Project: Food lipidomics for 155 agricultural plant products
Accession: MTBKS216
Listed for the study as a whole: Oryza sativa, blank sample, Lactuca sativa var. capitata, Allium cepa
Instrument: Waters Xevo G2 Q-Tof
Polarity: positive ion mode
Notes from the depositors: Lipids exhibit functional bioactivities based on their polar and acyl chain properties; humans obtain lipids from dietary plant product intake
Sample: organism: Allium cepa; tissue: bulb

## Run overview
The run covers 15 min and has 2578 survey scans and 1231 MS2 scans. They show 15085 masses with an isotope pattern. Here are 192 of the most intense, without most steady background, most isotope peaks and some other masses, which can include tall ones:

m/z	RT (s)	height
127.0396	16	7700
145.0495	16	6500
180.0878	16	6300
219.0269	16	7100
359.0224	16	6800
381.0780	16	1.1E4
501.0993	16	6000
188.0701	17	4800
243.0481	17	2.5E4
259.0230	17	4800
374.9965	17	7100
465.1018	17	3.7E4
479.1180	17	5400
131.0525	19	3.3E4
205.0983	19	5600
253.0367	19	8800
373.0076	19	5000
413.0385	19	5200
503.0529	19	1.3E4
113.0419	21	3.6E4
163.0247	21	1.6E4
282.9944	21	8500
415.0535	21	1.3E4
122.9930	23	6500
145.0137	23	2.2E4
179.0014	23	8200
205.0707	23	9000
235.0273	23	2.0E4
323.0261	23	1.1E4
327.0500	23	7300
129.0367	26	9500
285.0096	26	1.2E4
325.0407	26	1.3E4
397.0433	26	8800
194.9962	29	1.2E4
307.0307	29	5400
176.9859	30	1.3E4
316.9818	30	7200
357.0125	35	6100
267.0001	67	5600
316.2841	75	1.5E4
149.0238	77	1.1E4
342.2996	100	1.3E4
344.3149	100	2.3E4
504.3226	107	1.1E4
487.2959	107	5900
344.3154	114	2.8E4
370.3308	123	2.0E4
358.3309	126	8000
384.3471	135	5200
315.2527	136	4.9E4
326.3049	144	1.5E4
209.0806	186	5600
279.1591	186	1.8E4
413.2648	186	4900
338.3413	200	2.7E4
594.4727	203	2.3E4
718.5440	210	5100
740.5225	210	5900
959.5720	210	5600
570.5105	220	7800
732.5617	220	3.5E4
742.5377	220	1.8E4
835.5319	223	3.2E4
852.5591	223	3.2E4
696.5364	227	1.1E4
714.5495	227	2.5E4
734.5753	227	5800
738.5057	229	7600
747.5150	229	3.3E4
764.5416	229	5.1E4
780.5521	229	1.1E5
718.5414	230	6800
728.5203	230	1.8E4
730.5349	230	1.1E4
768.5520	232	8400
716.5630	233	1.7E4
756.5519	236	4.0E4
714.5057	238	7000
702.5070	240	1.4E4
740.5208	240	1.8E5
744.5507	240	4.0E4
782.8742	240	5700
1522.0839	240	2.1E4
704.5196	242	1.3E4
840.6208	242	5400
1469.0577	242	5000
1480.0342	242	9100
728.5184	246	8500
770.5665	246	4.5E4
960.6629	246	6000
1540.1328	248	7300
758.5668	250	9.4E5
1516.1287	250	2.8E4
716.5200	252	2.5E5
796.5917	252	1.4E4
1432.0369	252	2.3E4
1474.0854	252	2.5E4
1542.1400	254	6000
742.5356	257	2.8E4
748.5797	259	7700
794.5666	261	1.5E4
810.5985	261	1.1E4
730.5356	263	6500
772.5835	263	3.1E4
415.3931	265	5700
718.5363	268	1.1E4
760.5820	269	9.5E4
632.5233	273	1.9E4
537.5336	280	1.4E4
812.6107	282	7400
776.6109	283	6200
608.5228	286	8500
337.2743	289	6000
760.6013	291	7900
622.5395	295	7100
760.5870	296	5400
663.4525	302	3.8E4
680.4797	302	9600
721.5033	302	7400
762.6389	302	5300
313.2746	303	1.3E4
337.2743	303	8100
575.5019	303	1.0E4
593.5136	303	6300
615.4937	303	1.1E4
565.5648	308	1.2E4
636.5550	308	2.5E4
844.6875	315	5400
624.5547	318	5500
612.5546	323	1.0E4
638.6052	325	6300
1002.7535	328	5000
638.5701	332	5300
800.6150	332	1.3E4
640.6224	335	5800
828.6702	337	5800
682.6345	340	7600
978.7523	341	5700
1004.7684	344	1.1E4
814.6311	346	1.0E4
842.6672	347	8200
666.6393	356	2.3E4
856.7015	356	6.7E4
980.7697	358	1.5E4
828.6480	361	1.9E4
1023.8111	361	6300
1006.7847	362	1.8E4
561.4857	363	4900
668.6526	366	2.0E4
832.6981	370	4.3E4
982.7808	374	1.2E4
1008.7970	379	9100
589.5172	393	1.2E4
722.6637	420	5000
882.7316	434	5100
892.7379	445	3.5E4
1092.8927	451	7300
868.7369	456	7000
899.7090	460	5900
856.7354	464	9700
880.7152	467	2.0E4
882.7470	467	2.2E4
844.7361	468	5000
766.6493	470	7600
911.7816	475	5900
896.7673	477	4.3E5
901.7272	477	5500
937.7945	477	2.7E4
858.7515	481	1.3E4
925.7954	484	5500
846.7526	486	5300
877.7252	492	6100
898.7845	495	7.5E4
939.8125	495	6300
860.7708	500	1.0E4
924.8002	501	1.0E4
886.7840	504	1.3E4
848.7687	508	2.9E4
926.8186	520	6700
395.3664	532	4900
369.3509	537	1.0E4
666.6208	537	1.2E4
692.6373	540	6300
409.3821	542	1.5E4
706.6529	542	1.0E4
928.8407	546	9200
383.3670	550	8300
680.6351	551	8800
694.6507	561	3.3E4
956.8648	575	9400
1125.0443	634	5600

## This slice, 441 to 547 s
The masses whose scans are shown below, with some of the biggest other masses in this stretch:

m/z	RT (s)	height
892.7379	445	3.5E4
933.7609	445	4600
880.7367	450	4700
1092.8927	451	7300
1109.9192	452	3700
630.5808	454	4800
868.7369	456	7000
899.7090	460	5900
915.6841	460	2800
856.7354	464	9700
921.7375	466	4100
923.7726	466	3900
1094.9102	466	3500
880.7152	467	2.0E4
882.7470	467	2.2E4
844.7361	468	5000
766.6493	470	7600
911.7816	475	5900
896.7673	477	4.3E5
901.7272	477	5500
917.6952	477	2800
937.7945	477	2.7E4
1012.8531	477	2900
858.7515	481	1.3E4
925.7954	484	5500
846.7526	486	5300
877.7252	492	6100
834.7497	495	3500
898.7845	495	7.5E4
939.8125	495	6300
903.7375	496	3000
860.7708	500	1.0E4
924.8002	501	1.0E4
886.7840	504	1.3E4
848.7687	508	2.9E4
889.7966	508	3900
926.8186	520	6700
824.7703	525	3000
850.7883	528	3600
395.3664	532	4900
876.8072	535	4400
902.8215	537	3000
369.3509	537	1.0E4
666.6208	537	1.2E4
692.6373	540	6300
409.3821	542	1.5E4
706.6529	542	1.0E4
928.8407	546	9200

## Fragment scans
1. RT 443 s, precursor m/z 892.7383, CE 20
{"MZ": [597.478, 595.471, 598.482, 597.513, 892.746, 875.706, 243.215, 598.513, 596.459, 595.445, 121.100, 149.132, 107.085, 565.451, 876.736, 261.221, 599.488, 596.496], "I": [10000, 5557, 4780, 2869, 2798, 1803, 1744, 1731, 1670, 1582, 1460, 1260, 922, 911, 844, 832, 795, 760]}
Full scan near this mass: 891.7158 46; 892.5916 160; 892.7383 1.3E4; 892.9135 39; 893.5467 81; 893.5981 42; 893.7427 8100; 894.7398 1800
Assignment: Ion formula C57H98NO6+; adduct and structure open. Likely class: Glycerolipids.
Peak assignments: 107.085 C8H11+; 121.100 C9H13+; 149.132 C11H17+; 261.221 C18H29O+; 595.471 C39H63O4+; 875.706 C57H95O6+ (loss of NH3); 892.746 precursor

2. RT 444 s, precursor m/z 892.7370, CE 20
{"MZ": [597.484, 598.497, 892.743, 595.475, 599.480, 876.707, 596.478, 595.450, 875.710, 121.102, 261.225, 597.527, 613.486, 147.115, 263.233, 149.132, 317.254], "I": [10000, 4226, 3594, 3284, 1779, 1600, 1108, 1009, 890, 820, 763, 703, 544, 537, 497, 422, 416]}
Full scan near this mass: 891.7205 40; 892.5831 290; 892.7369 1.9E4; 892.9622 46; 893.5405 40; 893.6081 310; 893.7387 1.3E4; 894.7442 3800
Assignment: triacylglycerol; TG 54:8; C57H94O6; [M+NH4]+. Only the total of carbons and double bonds is known.
Peak assignments: 121.102 C9H13+; 149.132 C11H17+; 595.475 C39H63O4+; 597.484 C39H65O4+; 613.486 C39H65O5+; 875.710 C57H95O6+ (loss of NH3); 876.707 C56H94NO6+ (loss of CH4); 892.743 precursor

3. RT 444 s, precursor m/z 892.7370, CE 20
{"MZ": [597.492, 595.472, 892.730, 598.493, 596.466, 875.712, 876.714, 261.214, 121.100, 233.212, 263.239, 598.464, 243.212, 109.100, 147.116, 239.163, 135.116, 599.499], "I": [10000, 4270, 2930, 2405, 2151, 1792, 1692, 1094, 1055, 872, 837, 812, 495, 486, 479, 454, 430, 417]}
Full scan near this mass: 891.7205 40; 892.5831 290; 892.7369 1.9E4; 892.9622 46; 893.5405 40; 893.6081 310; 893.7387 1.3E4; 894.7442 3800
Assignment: Ion formula C57H98NO6+; adduct and structure open.
Peak assignments: 121.100 C9H13+; 135.116 C10H15+; 147.116 C11H15+; 233.212 C13H29O3+; 239.163 C14H23O3+; 243.212 C18H27+; 263.239 C18H31O+; 595.472 C39H63O4+; 596.466 C38H62NO4+; 597.492 C39H65O4+; 875.712 C57H95O6+ (loss of NH3); 876.714 C56H94NO6+ (loss of CH4); 892.730 precursor

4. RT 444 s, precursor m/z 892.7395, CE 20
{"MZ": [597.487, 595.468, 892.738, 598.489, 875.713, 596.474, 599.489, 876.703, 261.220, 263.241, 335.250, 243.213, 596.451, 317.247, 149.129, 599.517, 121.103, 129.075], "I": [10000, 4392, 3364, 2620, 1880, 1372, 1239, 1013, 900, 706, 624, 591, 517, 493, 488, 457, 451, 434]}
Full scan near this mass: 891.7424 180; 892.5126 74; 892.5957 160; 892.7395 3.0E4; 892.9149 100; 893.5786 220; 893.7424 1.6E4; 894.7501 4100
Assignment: triacylglycerol; TG 54:8; C57H94O6; [M+NH4]+.
Peak assignments: 243.213 C18H27+; 261.220 C18H29O+; 317.247 C21H33O2+; 595.468 C39H63O4+; 597.487 C39H65O4+; 599.517 C43H67O+; 875.713 C57H95O6+ (loss of NH3); 876.703 C56H94NO6+ (loss of CH4); 892.738 precursor

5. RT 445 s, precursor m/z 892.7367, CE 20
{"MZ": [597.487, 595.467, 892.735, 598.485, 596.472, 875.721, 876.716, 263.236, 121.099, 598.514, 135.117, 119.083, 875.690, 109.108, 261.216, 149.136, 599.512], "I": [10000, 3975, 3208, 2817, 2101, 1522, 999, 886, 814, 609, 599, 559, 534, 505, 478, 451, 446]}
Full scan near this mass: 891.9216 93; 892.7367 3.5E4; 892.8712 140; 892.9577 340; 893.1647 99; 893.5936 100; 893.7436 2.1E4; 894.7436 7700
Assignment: Ion formula C57H98NO6+; adduct and structure open. Likely class: Glycerolipids.
Peak assignments: 135.117 C10H15+; 263.236 C18H31O+; 596.472 C38H62NO4+; 597.487 C39H65O4+; 598.485 C38H64NO4+; 892.735 precursor

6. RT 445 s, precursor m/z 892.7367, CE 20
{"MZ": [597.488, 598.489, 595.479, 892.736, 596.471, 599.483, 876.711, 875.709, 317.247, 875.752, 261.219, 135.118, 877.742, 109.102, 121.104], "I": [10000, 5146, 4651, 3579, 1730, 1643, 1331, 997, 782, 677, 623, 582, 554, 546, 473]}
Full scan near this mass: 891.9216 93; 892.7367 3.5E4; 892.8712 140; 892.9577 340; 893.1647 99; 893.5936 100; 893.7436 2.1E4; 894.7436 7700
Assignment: Ion formula C57H98NO6+; adduct and structure open. Likely class: Glycerolipids.
Peak assignments: 109.102 C8H13+; 317.247 C21H33O2+; 596.471 C38H62NO4+; 597.488 C39H65O4+; 875.709 C57H95O6+ (loss of NH3); 876.711 C56H94NO6+ (loss of CH4); 892.736 precursor

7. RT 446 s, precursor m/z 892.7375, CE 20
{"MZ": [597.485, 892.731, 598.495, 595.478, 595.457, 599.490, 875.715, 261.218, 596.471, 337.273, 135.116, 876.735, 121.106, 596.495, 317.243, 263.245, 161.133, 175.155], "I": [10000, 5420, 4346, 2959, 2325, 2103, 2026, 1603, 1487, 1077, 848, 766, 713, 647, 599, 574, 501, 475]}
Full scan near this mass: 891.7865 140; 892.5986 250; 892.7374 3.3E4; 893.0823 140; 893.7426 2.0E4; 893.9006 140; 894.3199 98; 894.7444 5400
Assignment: Ion formula C57H98NO6+; adduct and structure open. Likely class: Glycerolipids.
Peak assignments: 135.116 C10H15+; 161.133 C12H17+; 337.273 C21H37O3+; 596.471 C38H62NO4+; 597.485 C39H65O4+; 875.715 C57H95O6+ (loss of NH3); 892.731 precursor

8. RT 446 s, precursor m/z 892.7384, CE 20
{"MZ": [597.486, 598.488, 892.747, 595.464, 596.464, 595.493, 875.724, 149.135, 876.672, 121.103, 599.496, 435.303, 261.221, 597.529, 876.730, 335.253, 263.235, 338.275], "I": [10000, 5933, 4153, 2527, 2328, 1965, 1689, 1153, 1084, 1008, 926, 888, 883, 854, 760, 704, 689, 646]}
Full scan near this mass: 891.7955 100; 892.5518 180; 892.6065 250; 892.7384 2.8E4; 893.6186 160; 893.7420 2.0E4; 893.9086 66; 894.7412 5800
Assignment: Ion formula C57H98NO6+; adduct and structure open. Likely class: Glycerolipids.
Peak assignments: 261.221 C18H29O+; 435.303 C33H39+; 595.493 C36H67O6+; 596.464 C38H62NO4+; 597.486 C39H65O4+; 598.488 C38H64NO4+; 892.747 precursor

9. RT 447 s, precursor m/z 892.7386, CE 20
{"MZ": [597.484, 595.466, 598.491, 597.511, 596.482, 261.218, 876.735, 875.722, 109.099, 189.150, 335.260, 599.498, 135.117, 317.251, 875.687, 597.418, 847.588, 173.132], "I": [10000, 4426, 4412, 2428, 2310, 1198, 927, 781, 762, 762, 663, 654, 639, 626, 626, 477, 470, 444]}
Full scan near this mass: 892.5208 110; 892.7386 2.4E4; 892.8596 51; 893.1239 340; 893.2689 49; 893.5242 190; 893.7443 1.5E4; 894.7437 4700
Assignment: Lipid: TG 54:8 (C57H94O6, [M+NH4]+). Only the total of carbons and double bonds is known.
Peak assignments: 135.117 C10H15+; 173.132 C13H17+; 335.260 C21H35O3+; 597.418 C37H57O6+; 597.484 C39H65O4+; 597.511 C36H69O6+; 599.498 C39H67O4+

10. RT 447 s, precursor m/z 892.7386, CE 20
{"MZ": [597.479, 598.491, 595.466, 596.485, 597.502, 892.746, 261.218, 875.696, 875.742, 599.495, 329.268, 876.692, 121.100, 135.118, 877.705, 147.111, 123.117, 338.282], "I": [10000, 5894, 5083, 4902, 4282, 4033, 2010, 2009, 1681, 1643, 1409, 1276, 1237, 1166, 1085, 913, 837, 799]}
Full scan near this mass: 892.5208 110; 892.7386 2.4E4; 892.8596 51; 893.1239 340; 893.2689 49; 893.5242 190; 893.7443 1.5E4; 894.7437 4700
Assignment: Ion formula C57H98NO6+; adduct and structure open. Likely class: Glycerolipids.
Peak assignments: 121.100 C9H13+; 123.117 C9H15+; 135.118 C10H15+; 329.268 C19H37O4+; 596.485 C35H66NO6+; 892.746 precursor

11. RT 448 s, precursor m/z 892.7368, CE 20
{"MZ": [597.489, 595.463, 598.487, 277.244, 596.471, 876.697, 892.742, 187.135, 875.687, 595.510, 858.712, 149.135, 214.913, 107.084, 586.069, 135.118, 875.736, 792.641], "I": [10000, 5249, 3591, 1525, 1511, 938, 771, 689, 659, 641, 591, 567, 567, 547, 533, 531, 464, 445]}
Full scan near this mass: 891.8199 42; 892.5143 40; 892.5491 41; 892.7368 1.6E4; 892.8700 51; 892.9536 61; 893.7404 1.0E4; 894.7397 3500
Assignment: Ion formula C57H98NO6+; adduct and structure open. Likely class: Glycerolipids.
Peak assignments: 107.084 C8H11+; 595.510 C40H67O3+; 596.471 C38H62NO4+; 597.489 C39H65O4+; 598.487 C38H64NO4+; 892.742 precursor

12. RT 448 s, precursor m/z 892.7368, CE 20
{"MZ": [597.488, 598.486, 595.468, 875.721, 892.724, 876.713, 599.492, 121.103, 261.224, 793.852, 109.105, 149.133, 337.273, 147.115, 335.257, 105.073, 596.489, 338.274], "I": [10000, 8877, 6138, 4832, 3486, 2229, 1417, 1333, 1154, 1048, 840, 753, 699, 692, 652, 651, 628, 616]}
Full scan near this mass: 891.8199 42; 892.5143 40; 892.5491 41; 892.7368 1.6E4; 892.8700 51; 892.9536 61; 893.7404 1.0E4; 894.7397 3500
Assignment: Ion formula C57H98NO6+; adduct and structure open.
Peak assignments: 149.133 C11H17+; 335.257 C21H35O3+; 337.273 C21H37O3+; 595.468 C39H63O4+; 596.489 C35H66NO6+; 597.488 C39H65O4+; 598.486 C38H64NO4+; 876.713 C56H94NO6+ (loss of CH4)

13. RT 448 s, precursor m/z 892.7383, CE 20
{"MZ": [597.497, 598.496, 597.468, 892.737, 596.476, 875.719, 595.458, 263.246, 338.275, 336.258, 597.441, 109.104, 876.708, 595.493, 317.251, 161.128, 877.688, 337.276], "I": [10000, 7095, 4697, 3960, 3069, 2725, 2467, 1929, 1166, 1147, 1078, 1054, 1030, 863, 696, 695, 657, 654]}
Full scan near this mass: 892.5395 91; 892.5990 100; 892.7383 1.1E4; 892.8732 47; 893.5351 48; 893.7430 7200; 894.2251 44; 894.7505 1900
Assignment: Ion formula C57H98NO6+; adduct and structure open. Likely class: Glycerolipids.
Peak assignments: 595.493 C36H67O6+; 875.719 C57H95O6+ (loss of NH3); 876.708 C56H94NO6+ (loss of CH4); 892.737 precursor

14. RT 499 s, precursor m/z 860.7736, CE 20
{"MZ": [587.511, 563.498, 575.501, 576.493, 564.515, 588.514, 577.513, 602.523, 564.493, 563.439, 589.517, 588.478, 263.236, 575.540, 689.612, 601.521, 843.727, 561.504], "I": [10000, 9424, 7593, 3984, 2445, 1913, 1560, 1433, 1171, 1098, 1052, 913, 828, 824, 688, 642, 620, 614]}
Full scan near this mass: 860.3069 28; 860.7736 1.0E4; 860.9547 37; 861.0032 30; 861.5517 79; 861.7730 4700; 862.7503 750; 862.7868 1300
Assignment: Best ion formula, uncertain: C54H102NO6+.
Peak assignments: 263.236 C18H31O+; 575.501 C37H67O4+; 575.540 C38H71O3+; 601.521 C39H69O4+; 689.612 C44H81O5+ (loss of C10H21NO)

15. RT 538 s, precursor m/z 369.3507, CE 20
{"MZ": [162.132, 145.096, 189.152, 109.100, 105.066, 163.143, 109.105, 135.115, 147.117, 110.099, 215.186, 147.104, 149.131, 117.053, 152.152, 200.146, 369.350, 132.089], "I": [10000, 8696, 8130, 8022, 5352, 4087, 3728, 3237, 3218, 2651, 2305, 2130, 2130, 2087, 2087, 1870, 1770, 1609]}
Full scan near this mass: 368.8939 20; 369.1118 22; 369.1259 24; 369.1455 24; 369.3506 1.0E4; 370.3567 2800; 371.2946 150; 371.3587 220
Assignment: Ion formula C27H45+; adduct and structure open. Possibly formed in the source. Much of the strong signal is not assigned to this ion.

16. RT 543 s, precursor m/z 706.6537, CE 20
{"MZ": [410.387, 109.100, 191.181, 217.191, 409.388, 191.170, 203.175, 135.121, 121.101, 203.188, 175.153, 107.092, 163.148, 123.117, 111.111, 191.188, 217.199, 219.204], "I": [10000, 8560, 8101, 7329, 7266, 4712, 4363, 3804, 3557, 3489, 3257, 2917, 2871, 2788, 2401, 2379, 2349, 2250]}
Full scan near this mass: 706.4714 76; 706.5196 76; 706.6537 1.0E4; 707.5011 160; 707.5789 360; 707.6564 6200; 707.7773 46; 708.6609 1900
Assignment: Ion formula C48H84NO2+; adduct and structure open. A better scan would help confirm this. Much of the strong signal is not assigned to this ion.

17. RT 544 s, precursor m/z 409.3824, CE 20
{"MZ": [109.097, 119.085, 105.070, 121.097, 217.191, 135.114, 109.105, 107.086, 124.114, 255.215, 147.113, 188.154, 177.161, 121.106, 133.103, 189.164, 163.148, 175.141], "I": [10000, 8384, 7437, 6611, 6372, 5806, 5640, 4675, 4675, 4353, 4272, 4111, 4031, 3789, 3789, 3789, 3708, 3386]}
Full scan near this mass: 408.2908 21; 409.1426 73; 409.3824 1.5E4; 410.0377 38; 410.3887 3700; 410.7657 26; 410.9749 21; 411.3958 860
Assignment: Best ion formula, uncertain: C30H49+. Possibly formed in the source. Much of the strong signal is not assigned to this ion.

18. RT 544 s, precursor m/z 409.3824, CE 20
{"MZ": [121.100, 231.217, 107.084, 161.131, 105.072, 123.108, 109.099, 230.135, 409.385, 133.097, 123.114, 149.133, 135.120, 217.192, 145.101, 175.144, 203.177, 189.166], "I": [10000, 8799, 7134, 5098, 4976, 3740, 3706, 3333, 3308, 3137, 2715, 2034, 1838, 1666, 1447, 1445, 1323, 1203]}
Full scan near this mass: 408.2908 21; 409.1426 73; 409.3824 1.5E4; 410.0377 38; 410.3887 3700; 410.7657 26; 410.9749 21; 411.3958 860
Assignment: Ion formula C30H49+; adduct and structure open. Possibly formed in the source. Much of the strong signal is not assigned to this ion.

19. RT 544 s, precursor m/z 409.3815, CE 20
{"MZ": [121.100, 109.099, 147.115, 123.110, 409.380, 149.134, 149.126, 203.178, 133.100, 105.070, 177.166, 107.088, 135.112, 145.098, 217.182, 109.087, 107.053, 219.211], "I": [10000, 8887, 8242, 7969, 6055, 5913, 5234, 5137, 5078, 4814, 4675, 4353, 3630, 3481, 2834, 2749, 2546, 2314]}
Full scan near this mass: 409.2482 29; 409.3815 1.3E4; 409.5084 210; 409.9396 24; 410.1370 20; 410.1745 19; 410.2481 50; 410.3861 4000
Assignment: Best ion formula, uncertain: C30H49+. Possibly formed in the source. Much of the strong signal is not assigned to this ion.

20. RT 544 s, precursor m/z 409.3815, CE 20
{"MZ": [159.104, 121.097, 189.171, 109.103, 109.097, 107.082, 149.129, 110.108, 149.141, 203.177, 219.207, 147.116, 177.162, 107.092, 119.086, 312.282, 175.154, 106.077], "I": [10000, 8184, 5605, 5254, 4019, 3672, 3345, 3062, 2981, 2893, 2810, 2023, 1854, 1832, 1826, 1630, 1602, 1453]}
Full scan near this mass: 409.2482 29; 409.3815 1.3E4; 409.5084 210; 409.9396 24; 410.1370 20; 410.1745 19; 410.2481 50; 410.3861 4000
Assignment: Best ion formula, uncertain: C30H49+. Possibly formed in the source. Much of the strong signal is not assigned to this ion.

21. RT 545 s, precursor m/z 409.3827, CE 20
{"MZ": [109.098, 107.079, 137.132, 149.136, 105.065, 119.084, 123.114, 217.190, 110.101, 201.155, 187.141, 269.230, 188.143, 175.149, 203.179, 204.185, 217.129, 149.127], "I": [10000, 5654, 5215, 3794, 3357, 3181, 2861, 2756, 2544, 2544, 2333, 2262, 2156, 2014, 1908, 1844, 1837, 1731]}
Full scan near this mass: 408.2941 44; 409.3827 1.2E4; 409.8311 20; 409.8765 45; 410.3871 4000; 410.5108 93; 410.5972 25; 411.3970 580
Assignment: By mass alone: 149.127 C6H17N2O2+, 137.132 C10H17+, 105.065 C3H9N2O2+. No formula scored well. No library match.

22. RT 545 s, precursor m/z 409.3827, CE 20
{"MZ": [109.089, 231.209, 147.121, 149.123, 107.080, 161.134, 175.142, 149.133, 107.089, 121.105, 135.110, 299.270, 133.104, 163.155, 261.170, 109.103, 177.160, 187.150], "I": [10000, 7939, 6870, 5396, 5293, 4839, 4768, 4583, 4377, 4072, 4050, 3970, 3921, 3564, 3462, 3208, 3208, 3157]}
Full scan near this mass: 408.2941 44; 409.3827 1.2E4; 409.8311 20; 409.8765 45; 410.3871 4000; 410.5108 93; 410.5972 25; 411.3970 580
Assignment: Ion formula C30H49+; adduct and structure open. A better scan would help confirm this. Much of the strong signal is not assigned to this ion.

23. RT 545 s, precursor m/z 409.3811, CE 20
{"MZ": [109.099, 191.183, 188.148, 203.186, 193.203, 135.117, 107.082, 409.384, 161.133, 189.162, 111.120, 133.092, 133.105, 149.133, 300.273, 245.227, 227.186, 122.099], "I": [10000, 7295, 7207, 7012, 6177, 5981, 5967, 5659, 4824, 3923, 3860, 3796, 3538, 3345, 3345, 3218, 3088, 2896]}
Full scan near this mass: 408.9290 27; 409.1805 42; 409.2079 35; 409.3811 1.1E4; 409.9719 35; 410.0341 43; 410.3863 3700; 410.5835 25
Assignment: Best ion formula, uncertain: C30H49+. A better scan would help confirm this. Much of the strong signal is not assigned to this ion.

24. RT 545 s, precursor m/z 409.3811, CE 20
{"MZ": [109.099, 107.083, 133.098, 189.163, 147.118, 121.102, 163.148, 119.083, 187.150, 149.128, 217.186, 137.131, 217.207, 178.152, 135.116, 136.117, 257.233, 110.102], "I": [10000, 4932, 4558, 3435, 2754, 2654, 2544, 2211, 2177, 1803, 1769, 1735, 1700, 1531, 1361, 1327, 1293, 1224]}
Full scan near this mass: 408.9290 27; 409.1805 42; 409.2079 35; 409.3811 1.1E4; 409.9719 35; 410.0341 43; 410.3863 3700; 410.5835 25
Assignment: Best ion formula, uncertain: C30H49+. Possibly formed in the source. Much of the strong signal is not assigned to this ion.

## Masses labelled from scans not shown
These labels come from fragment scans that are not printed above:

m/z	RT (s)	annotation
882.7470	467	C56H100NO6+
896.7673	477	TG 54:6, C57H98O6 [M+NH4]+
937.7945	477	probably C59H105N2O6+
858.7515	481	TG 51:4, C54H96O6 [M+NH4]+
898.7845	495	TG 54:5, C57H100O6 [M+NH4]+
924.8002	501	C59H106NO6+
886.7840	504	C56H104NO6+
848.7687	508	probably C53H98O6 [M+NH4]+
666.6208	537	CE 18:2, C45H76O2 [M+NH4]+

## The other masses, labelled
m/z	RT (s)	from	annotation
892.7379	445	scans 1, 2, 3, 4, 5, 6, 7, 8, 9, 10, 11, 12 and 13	TG 54:8, C57H94O6 [M+NH4]+
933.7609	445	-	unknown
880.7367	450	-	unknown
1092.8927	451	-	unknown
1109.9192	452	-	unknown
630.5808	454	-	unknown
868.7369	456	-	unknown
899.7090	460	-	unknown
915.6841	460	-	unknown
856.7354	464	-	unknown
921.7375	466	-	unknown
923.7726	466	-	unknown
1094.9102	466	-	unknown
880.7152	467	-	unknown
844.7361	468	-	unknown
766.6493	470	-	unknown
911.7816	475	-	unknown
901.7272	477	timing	probably [M+Na]+ of the molecule that gives 896.7673 (TG 54:6)
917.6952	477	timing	probably [M+K]+ of the molecule that gives 896.7673 (TG 54:6)
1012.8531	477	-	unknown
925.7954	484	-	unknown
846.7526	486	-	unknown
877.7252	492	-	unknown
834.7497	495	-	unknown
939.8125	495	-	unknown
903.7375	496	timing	probably [M+Na]+ of the molecule that gives 898.7845 (TG 54:5)
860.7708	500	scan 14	tentatively C54H102NO6+
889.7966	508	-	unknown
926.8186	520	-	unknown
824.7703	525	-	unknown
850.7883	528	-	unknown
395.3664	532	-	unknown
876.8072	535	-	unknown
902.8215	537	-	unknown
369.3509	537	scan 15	probably C27H45+ (the spectrum may be mixed)
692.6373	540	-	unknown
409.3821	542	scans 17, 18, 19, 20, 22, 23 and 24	tentatively C30H49+ (the spectrum may be mixed)
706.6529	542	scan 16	probably C48H84NO2+ (the spectrum may be mixed)
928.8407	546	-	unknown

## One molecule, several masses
- At 477 s, 3 masses probably come from one molecule, TG 54:6 (C57H98O6): 896.7673 [M+NH4]+, 901.7272 [M+Na]+ and 917.6952 [M+K]+.
- At 495 s, 2 masses probably come from one molecule, TG 54:5 (C57H100O6): 898.7845 [M+NH4]+ and 903.7375 [M+Na]+.